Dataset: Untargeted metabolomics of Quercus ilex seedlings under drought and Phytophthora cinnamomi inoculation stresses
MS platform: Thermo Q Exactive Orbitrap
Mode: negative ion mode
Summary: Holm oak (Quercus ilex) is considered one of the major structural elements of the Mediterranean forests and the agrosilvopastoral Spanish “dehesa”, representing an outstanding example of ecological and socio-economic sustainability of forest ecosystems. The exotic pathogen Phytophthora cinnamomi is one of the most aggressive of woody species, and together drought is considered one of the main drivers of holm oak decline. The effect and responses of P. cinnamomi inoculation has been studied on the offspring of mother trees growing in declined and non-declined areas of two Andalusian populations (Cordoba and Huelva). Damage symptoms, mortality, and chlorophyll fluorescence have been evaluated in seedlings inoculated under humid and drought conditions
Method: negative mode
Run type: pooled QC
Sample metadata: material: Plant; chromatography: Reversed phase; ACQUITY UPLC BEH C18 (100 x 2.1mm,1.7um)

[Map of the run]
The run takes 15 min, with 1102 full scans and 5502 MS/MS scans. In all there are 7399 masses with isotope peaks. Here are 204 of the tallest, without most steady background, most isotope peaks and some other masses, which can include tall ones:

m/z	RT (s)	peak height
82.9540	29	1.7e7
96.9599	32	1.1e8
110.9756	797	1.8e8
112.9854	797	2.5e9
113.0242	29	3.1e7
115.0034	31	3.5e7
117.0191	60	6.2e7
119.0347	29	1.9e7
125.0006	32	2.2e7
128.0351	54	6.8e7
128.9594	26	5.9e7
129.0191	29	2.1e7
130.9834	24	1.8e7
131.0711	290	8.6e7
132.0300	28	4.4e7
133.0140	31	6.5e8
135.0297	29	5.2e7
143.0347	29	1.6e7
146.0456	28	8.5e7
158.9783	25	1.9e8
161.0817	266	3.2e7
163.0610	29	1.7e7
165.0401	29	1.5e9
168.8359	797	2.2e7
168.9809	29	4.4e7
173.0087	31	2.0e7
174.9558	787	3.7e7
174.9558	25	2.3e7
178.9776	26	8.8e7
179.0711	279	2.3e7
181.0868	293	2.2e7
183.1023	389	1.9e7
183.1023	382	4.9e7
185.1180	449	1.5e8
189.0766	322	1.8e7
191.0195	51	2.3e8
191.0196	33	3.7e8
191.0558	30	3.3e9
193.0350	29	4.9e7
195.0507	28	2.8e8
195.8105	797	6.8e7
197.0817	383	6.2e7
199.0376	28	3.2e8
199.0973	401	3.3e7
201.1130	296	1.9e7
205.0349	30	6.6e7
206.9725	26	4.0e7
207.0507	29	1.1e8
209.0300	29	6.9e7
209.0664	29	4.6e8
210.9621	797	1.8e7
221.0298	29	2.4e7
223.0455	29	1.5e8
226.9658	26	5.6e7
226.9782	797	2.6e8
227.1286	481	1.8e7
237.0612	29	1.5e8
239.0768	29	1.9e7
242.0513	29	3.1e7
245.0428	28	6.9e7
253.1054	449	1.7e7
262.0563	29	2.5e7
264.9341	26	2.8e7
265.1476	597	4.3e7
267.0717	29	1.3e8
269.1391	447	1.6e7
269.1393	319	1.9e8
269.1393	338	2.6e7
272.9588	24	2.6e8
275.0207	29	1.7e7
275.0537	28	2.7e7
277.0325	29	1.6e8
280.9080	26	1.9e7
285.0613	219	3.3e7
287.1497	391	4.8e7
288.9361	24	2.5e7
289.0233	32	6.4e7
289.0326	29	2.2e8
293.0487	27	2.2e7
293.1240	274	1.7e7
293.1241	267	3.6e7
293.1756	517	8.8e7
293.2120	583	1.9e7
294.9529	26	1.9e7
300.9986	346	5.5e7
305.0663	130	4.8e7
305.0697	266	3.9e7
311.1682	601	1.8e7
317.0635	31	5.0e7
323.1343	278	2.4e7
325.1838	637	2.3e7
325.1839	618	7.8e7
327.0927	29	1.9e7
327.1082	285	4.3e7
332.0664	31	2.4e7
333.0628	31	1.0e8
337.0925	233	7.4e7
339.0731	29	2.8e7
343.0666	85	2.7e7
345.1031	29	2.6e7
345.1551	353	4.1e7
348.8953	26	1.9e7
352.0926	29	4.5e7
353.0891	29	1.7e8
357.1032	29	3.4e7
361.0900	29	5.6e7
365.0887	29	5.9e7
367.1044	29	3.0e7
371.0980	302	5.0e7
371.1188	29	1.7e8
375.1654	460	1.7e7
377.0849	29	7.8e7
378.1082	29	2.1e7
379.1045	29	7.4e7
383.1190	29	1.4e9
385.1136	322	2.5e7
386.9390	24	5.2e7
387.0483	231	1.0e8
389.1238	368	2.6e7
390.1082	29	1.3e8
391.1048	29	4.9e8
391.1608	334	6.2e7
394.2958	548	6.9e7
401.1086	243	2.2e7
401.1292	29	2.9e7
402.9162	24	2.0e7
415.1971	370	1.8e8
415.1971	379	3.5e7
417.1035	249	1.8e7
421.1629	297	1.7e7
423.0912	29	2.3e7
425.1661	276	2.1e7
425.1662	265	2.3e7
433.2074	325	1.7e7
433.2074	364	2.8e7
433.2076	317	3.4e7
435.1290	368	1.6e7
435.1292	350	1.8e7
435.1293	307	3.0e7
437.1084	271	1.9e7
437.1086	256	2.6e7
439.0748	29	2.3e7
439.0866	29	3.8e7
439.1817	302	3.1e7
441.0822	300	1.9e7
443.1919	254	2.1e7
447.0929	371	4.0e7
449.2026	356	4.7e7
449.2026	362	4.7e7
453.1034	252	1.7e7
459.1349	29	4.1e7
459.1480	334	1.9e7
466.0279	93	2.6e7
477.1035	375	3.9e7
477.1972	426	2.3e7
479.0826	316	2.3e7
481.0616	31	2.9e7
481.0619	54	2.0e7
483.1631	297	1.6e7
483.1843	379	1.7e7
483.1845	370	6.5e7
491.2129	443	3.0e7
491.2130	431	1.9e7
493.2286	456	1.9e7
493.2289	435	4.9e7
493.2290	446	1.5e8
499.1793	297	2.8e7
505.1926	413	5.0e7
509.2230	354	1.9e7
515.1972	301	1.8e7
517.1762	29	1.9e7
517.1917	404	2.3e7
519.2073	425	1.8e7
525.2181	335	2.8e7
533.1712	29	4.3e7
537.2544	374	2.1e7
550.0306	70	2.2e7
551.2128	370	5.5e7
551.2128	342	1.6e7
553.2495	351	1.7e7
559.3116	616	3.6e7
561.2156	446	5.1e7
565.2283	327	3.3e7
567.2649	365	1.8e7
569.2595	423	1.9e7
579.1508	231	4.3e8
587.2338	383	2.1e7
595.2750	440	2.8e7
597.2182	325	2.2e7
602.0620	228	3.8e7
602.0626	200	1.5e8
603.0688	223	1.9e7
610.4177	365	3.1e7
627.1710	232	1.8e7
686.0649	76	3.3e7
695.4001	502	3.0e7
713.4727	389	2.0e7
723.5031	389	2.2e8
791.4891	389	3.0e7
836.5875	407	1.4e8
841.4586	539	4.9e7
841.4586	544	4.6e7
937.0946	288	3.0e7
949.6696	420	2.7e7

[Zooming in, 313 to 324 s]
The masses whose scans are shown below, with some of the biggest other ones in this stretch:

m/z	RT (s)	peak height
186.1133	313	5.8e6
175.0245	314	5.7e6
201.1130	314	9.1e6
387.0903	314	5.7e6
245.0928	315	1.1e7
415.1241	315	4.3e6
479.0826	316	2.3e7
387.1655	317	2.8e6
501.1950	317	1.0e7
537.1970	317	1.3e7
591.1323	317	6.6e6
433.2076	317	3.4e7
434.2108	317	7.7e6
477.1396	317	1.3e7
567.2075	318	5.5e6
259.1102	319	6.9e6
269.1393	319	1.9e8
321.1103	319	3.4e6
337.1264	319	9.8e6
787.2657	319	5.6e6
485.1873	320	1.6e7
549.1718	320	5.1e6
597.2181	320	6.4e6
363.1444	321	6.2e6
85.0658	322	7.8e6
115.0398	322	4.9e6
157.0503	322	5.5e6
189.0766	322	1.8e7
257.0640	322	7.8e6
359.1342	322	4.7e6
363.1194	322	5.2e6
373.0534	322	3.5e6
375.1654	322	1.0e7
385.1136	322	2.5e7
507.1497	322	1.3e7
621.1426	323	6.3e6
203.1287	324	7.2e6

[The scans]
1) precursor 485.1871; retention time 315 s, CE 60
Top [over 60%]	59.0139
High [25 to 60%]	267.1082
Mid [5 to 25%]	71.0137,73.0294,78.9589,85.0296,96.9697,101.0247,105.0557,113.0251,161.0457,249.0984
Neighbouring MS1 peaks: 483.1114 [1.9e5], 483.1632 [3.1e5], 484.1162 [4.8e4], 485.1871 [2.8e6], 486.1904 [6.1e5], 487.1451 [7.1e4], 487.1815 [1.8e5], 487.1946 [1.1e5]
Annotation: Tentative composition C19H33O14-.
Assigned peaks: 267.1082 C10H19O8-; 249.0984 C10H17O7-; 161.0457 C6H9O5-; 113.0251 C5H5O3-; 105.0557 C4H9O3-; 101.0247 C4H5O3-; 85.0296 C4H5O2-; 73.0294 C3H5O2-; 71.0137 C3H3O2-; 59.0139 C2H3O2-

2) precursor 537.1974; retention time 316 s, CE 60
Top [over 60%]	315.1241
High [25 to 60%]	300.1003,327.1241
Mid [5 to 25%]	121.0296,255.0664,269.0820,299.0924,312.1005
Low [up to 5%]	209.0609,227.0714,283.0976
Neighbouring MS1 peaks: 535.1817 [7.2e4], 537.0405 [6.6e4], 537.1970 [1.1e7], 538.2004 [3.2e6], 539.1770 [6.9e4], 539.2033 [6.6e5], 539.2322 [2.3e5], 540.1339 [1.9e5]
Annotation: Composition C26H33O12-; not identified further.
Assigned peaks: 327.1241 C19H19O5-; 315.1241 C18H19O5-; 312.1005 C18H16O5-•; 300.1003 C17H16O5-•; 299.0924 C17H15O5-; 283.0976 C17H15O4-; 269.0820 C16H13O4-; 255.0664 C15H11O4-; 227.0714 C14H11O3-; 209.0609 C14H9O2-; 121.0296 C7H5O2-

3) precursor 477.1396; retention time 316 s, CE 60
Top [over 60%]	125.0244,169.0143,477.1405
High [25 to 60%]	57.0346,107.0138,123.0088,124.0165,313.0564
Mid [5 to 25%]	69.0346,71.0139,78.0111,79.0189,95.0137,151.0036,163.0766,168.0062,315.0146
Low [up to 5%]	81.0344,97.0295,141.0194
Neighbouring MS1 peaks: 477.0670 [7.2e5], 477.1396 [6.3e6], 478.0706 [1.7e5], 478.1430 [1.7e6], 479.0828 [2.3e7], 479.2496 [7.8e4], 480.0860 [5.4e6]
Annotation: Composition C23H25O11-; not identified further.
Assigned peaks: 477.1405 C23H25O11- precursor; 313.0564 C13H13O9-; 169.0143 C7H5O5-; 163.0766 C10H11O2-; 141.0194 C6H5O4-; 125.0244 C6H5O3-; 124.0165 C6H4O3-•; 97.0295 C5H5O2-; 95.0137 C5H3O2-; 81.0344 C5H5O-; 79.0189 C5H3O-; 71.0139 C3H3O2-; 69.0346 C4H5O-; 57.0346 C3H5O-

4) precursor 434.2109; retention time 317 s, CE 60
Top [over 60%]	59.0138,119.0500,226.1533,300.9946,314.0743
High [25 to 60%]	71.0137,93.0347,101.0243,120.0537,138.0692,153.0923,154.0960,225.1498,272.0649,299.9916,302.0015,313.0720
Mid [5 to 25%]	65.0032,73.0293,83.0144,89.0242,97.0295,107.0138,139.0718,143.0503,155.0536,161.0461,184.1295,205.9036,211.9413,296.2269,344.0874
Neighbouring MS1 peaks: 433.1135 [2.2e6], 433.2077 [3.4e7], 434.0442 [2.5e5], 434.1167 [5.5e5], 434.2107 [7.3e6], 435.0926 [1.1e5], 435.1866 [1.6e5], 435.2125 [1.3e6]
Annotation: Composition C20H33O10-; not identified further. What was isolated is the M+1 isotope of that ion.

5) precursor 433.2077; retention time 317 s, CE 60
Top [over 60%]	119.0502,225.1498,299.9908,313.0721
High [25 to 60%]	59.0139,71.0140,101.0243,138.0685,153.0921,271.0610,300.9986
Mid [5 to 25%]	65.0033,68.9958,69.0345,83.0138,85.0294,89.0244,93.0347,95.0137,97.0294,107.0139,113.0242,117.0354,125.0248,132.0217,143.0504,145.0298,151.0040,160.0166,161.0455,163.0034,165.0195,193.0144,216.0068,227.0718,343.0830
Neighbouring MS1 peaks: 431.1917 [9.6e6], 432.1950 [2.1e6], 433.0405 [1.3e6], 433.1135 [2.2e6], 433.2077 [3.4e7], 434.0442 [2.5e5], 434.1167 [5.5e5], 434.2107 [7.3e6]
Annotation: C20H33O10-; most likely C19H32O8 as [M+HCOO]-. No structure assigned.
Assigned peaks: 227.0718 C14H11O3-; 225.1498 C13H21O3-; 193.0144 C9H5O5-; 165.0195 C8H5O4-; 161.0455 C6H9O5-; 153.0921 C9H13O2-; 145.0298 C9H5O2-; 143.0504 C10H7O-; 138.0685 C8H10O2-•; 125.0248 C6H5O3-; 119.0502 C8H7O-; 117.0354 C8H5O-; 113.0242 C5H5O3-; 101.0243 C4H5O3-; 97.0294 C5H5O2-; 95.0137 C5H3O2-; 93.0347 C6H5O-; 89.0244 C3H5O3-; 85.0294 C4H5O2-; 83.0138 C4H3O2-; 71.0140 C3H3O2-; 69.0345 C4H5O-; 65.0033 C4HO-; 59.0139 C2H3O2-

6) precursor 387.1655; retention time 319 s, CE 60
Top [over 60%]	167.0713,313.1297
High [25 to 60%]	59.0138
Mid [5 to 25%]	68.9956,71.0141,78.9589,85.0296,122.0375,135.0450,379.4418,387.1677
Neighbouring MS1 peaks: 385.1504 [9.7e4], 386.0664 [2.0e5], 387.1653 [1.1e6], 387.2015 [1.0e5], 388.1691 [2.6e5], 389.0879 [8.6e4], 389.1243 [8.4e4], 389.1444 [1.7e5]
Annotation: Composition C18H27O9-; not identified further.
Assigned peaks: 387.1677 C18H27O9- precursor; 313.1297 C15H21O7-; 167.0713 C9H11O3-; 135.0450 C8H7O2-; 122.0375 C7H6O2-•; 85.0296 C4H5O2-; 71.0141 C3H3O2-; 59.0138 C2H3O2-

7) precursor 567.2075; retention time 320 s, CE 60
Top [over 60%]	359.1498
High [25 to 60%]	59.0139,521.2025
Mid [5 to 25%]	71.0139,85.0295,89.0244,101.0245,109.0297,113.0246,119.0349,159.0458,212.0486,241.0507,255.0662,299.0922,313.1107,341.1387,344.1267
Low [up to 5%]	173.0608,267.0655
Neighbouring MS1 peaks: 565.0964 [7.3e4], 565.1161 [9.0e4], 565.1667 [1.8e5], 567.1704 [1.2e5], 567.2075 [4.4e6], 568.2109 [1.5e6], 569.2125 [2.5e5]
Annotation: Composition C27H35O13-; not identified further. Likely class: Lignan glycosides.
Assigned peaks: 521.2025 C26H33O11-; 359.1498 C20H23O6-; 341.1387 C20H21O5-; 299.0922 C17H15O5-; 267.0655 C16H11O4-; 255.0662 C15H11O4-; 241.0507 C14H9O4-; 173.0608 C11H9O2-; 159.0458 C10H7O2-; 119.0349 C4H7O4-; 113.0246 C5H5O3-; 109.0297 C6H5O2-; 101.0245 C4H5O3-; 89.0244 C3H5O3-; 85.0295 C4H5O2-; 71.0139 C3H3O2-; 59.0139 C2H3O2-

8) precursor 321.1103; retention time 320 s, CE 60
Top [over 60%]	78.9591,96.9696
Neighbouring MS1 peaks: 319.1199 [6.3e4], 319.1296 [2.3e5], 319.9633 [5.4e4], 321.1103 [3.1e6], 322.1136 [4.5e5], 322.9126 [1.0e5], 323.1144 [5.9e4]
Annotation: C13H22O7P-; most likely C13H23O7P as [M-H]-. No structure assigned.
Assigned peaks: 96.9696 H2O4P-; 78.9591 O3P-

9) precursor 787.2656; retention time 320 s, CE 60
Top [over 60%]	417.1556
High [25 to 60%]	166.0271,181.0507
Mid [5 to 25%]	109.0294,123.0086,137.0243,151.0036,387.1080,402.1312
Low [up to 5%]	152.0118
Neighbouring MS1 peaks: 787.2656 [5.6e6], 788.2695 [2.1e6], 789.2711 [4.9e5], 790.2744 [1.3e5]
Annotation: [M+HCOO]- of Eleutheroside E (C34H46O18); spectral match. COc1cc(C2OCC3C(c4cc(OC)c(OC5OC(CO)C(O)C(O)C5O)c(OC)c4)OCC23)cc(OC)c1OC1OC(CO)C(O)C(O)C1O No standard was run, so an isomer is possible. Compound class: Lignan glycosides.
Assigned peaks: 417.1556 C22H25O8-; 387.1080 C20H19O8-; 181.0507 C9H9O4-; 166.0271 C8H6O4-•; 137.0243 C7H5O3-; 109.0294 C6H5O2-

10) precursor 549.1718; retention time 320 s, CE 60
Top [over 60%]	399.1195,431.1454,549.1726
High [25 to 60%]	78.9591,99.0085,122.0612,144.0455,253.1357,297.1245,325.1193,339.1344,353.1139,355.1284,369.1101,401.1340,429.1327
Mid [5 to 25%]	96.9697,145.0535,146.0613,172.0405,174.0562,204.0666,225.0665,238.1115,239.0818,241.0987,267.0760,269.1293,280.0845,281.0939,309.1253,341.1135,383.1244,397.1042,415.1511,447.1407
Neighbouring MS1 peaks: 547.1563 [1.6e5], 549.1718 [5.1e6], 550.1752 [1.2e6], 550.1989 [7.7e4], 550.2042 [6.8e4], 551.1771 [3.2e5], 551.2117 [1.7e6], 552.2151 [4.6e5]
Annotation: Level 4: C23H29ClF3N4O6-.
Assigned peaks: 549.1726 C23H29ClF3N4O6- precursor; 429.1327 C21H22ClN4O4-; 383.1244 C17H23ClF3O4-; 369.1101 C17H17ClF3N4-; 353.1139 C16H21ClF3O3-; 339.1344 C16H23ClF3O2-; 325.1193 C15H21ClF3O2-; 238.1115 C12H17ClN3-; 204.0666 C11H10NO3-; 172.0405 C10H6NO2-; 144.0455 C9H6NO-; 122.0612 C7H8NO-; 99.0085 C4H3O3-; 96.9697 CH2ClO3-; 78.9591 CClO2-

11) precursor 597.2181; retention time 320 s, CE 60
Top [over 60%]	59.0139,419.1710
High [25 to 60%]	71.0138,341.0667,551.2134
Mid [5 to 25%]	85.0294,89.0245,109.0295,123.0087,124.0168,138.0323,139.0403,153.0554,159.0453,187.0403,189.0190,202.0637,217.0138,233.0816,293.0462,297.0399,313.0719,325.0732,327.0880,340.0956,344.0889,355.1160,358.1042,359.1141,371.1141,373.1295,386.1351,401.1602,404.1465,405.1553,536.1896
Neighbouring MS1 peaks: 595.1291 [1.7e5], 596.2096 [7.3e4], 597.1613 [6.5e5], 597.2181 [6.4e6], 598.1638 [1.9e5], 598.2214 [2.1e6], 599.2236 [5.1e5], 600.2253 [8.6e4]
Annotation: Composition C28H37O14-; not identified further. Likely class: Lignan glycosides.
Assigned peaks: 551.2134 C27H35O12-; 536.1896 C26H32O12-•; 419.1710 C22H27O8-; 405.1553 C21H25O8-; 401.1602 C22H25O7-; 373.1295 C20H21O7-; 371.1141 C20H19O7-; 359.1141 C19H19O7-; 327.0880 C18H15O6-; 313.0719 C17H13O6-; 297.0399 C16H9O6-; 293.0462 C17H9O5-; 233.0816 C13H13O4-; 187.0403 C11H7O3-; 159.0453 C10H7O2-; 153.0554 C8H9O3-; 139.0403 C7H7O3-; 138.0323 C7H6O3-•; 124.0168 C6H4O3-•; 109.0295 C6H5O2-; 89.0245 C3H5O3-; 85.0294 C4H5O2-; 71.0138 C3H3O2-; 59.0139 C2H3O2-

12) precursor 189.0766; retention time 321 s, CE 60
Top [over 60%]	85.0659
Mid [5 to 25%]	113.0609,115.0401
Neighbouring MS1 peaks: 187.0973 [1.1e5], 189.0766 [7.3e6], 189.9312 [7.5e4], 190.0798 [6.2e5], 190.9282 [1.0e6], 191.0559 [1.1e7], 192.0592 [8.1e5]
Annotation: C8H13O5-; most likely C8H14O5 as [M-H]-. No structure assigned.
Chance of each structure for C8H14O5 [M-H]-: 3-hydroxy-3-methoxycarbonyl-4-methylpentanoic acid, COC(=O)C(O)(CC(=O)O)C(C)C: 26%; COC(=O)CC(O)(C(=O)O)C(C)C (in silico): 4%; CCCC(O)(CC(=O)O)C(=O)OC (in silico): 3%; none of these: 67%
Assigned peaks: 115.0401 C5H7O3-; 113.0609 C6H9O2-; 85.0659 C5H9O-

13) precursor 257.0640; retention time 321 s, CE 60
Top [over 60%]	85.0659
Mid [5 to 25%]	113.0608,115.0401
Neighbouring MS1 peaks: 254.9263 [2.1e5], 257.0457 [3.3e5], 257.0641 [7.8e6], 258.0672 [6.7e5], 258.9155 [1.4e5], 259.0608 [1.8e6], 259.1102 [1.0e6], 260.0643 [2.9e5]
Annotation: Comes out with scan 12, and together they fit one molecule, C8H14O5, as [M-H]- there and [M-H+HCOONa]- here. So this ion is probably C9H14NaO7-.
Assigned peaks: 115.0401 C5H7O3-; 113.0608 C6H9O2-; 85.0659 C5H9O-

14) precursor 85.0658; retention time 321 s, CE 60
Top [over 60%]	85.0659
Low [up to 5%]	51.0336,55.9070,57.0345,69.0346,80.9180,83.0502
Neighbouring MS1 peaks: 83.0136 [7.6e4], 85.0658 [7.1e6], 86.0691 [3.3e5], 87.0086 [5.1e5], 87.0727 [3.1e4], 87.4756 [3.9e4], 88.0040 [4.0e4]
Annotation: Appears at about the same time as scan 12, which has this ion among its fragments, so it may be a piece formed before the scan. From this scan alone: C5H9O-; most likely C5H10O as [M-H]-. No structure assigned.
Chance of each structure for C5H10O [M-H]-: PRENOL, CC(C)=CCO: 12%; 2-Methyl-2-buten-1-ol, CC=C(C)CO: 4%; Pentanal, CCCCC=O: 4%; none of these: 80%
Assigned peaks: 85.0659 C5H9O- precursor; 69.0346 C4H5O-; 57.0345 C3H5O-

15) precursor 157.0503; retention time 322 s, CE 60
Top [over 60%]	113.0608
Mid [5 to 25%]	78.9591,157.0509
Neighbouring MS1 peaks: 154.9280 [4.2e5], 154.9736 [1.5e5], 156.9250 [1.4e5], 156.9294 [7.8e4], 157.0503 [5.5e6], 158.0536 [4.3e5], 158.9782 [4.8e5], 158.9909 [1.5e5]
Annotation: C7H9O4-; most likely C7H10O4 as [M-H]-. No structure assigned.
Assigned peaks: 157.0509 C7H9O4- precursor; 113.0608 C6H9O2-

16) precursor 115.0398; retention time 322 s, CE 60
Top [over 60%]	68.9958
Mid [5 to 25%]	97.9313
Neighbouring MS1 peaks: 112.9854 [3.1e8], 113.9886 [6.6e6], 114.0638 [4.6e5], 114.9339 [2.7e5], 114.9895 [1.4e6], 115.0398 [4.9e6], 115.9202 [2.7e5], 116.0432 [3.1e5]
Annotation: Tentative composition C5H7O3-. May be an in-source fragment. Some main peaks are unassigned, so the spectrum may be mixed.

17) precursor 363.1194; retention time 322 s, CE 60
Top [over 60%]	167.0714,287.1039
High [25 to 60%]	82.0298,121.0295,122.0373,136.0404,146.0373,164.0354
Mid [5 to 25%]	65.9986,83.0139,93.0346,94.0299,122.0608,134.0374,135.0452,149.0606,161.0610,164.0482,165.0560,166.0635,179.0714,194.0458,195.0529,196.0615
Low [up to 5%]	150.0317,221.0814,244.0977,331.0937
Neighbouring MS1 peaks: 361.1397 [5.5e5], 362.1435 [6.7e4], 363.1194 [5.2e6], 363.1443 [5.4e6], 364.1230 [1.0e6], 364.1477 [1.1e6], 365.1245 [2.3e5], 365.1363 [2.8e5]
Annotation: C17H19N2O7-; most likely C17H20N2O7 as [M-H]-. No structure assigned. This scan alone may not settle the call. The spectrum may be mixed.
Assigned peaks: 331.0937 C16H15N2O6-; 287.1039 C15H15N2O4-; 244.0977 C14H14NO3-; 221.0814 C12H13O4-; 196.0615 C9H10NO4-; 194.0458 C9H8NO4-; 179.0714 C10H11O3-; 167.0714 C9H11O3-; 166.0635 C9H10O3-•; 165.0560 C9H9O3-; 164.0354 C8H6NO3-; 161.0610 C10H9O2-; 149.0606 C9H9O2-; 146.0373 C9H6O2-•; 136.0404 C7H6NO2-; 135.0452 C8H7O2-; 134.0374 C8H6O2-•; 122.0608 C7H8NO-; 122.0373 C7H6O2-•; 121.0295 C7H5O2-; 94.0299 C5H4NO-; 93.0346 C6H5O-; 83.0139 C4H3O2-; 82.0298 C4H4NO-; 65.9986 C3NO-

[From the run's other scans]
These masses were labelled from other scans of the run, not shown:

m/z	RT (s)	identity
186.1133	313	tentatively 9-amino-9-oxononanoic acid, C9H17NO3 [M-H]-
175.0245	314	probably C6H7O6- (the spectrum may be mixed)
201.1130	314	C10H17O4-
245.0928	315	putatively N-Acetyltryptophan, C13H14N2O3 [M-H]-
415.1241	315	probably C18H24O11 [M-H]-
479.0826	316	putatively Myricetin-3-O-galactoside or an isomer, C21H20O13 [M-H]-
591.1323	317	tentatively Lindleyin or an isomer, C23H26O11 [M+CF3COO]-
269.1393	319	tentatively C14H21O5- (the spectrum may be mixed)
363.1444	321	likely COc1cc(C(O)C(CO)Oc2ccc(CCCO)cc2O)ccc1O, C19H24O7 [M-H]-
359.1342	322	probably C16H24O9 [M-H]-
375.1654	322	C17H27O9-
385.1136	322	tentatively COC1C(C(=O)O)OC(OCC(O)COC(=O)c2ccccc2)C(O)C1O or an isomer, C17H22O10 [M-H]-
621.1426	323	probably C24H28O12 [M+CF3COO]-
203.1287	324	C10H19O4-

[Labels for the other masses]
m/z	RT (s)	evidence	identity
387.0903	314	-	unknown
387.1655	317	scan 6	C18H27O9-
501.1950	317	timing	probably [M+HCOO+HCOONa]- of the molecule that gives 433.2076 (C19H32O8)
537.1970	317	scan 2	C26H33O12-
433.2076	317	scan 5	probably C19H32O8 [M+HCOO]-
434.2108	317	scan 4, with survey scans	probably an isotope peak of 433.2076
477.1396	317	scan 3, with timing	probably [M-H]- of the molecule that gives 591.1323 (tentatively Lindleyin or an isomer)
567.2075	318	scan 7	C27H35O13-
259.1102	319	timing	probably [M+Cl]- of the molecule that gives 269.1393 (tentatively C13H20O3)
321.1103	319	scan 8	probably C13H23O7P [M-H]-
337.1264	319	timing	probably [M+HCOO+HCOONa]- of the molecule that gives 269.1393 (tentatively C13H20O3)
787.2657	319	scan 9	putatively Eleutheroside E or an isomer, C34H46O18 [M+HCOO]-
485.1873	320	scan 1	tentatively C19H33O14-
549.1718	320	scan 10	C23H29ClF3N4O6-
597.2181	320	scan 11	C28H37O14-
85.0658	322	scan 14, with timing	C5H9O-, probably an in-source fragment of the molecule that gives 189.0766 (C8H14O5)
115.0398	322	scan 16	tentatively C5H7O3- (the spectrum may be mixed)
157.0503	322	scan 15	probably C7H10O4 [M-H]-
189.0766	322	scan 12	probably C8H14O5 [M-H]-
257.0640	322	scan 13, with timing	probably [M-H+HCOONa]- of the molecule that gives 189.0766 (C8H14O5)
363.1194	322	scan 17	probably C17H20N2O7 [M-H]- (the spectrum may be mixed)
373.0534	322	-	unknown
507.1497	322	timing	probably [M-H]- of the molecule that gives 621.1426 (C24H28O12)

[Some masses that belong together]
- At 317 s, 2 masses probably come from one molecule, tentatively Lindleyin or an isomer (C23H26O11): 591.1323 [M+CF3COO]- and 477.1396 [M-H]-.
- At 317 s, 2 masses probably come from one molecule, C19H32O8: 433.2076 [M+HCOO]- and 501.1950 [M+HCOO+HCOONa]-.
- At 319 s, 3 masses probably come from one molecule, C13H20O3: 269.1393 [M+HCOO]-, 259.1102 [M+Cl]- and 337.1264 [M+HCOO+HCOONa]-.
- At 322 s, 3 masses probably come from one molecule, C8H14O5: 189.0766 [M-H]-, 257.0640 [M-H+HCOONa]- and 85.0658 fragment.
- At 323 s, 2 masses probably come from one molecule, C24H28O12: 621.1426 [M+CF3COO]- and 507.1497 [M-H]-.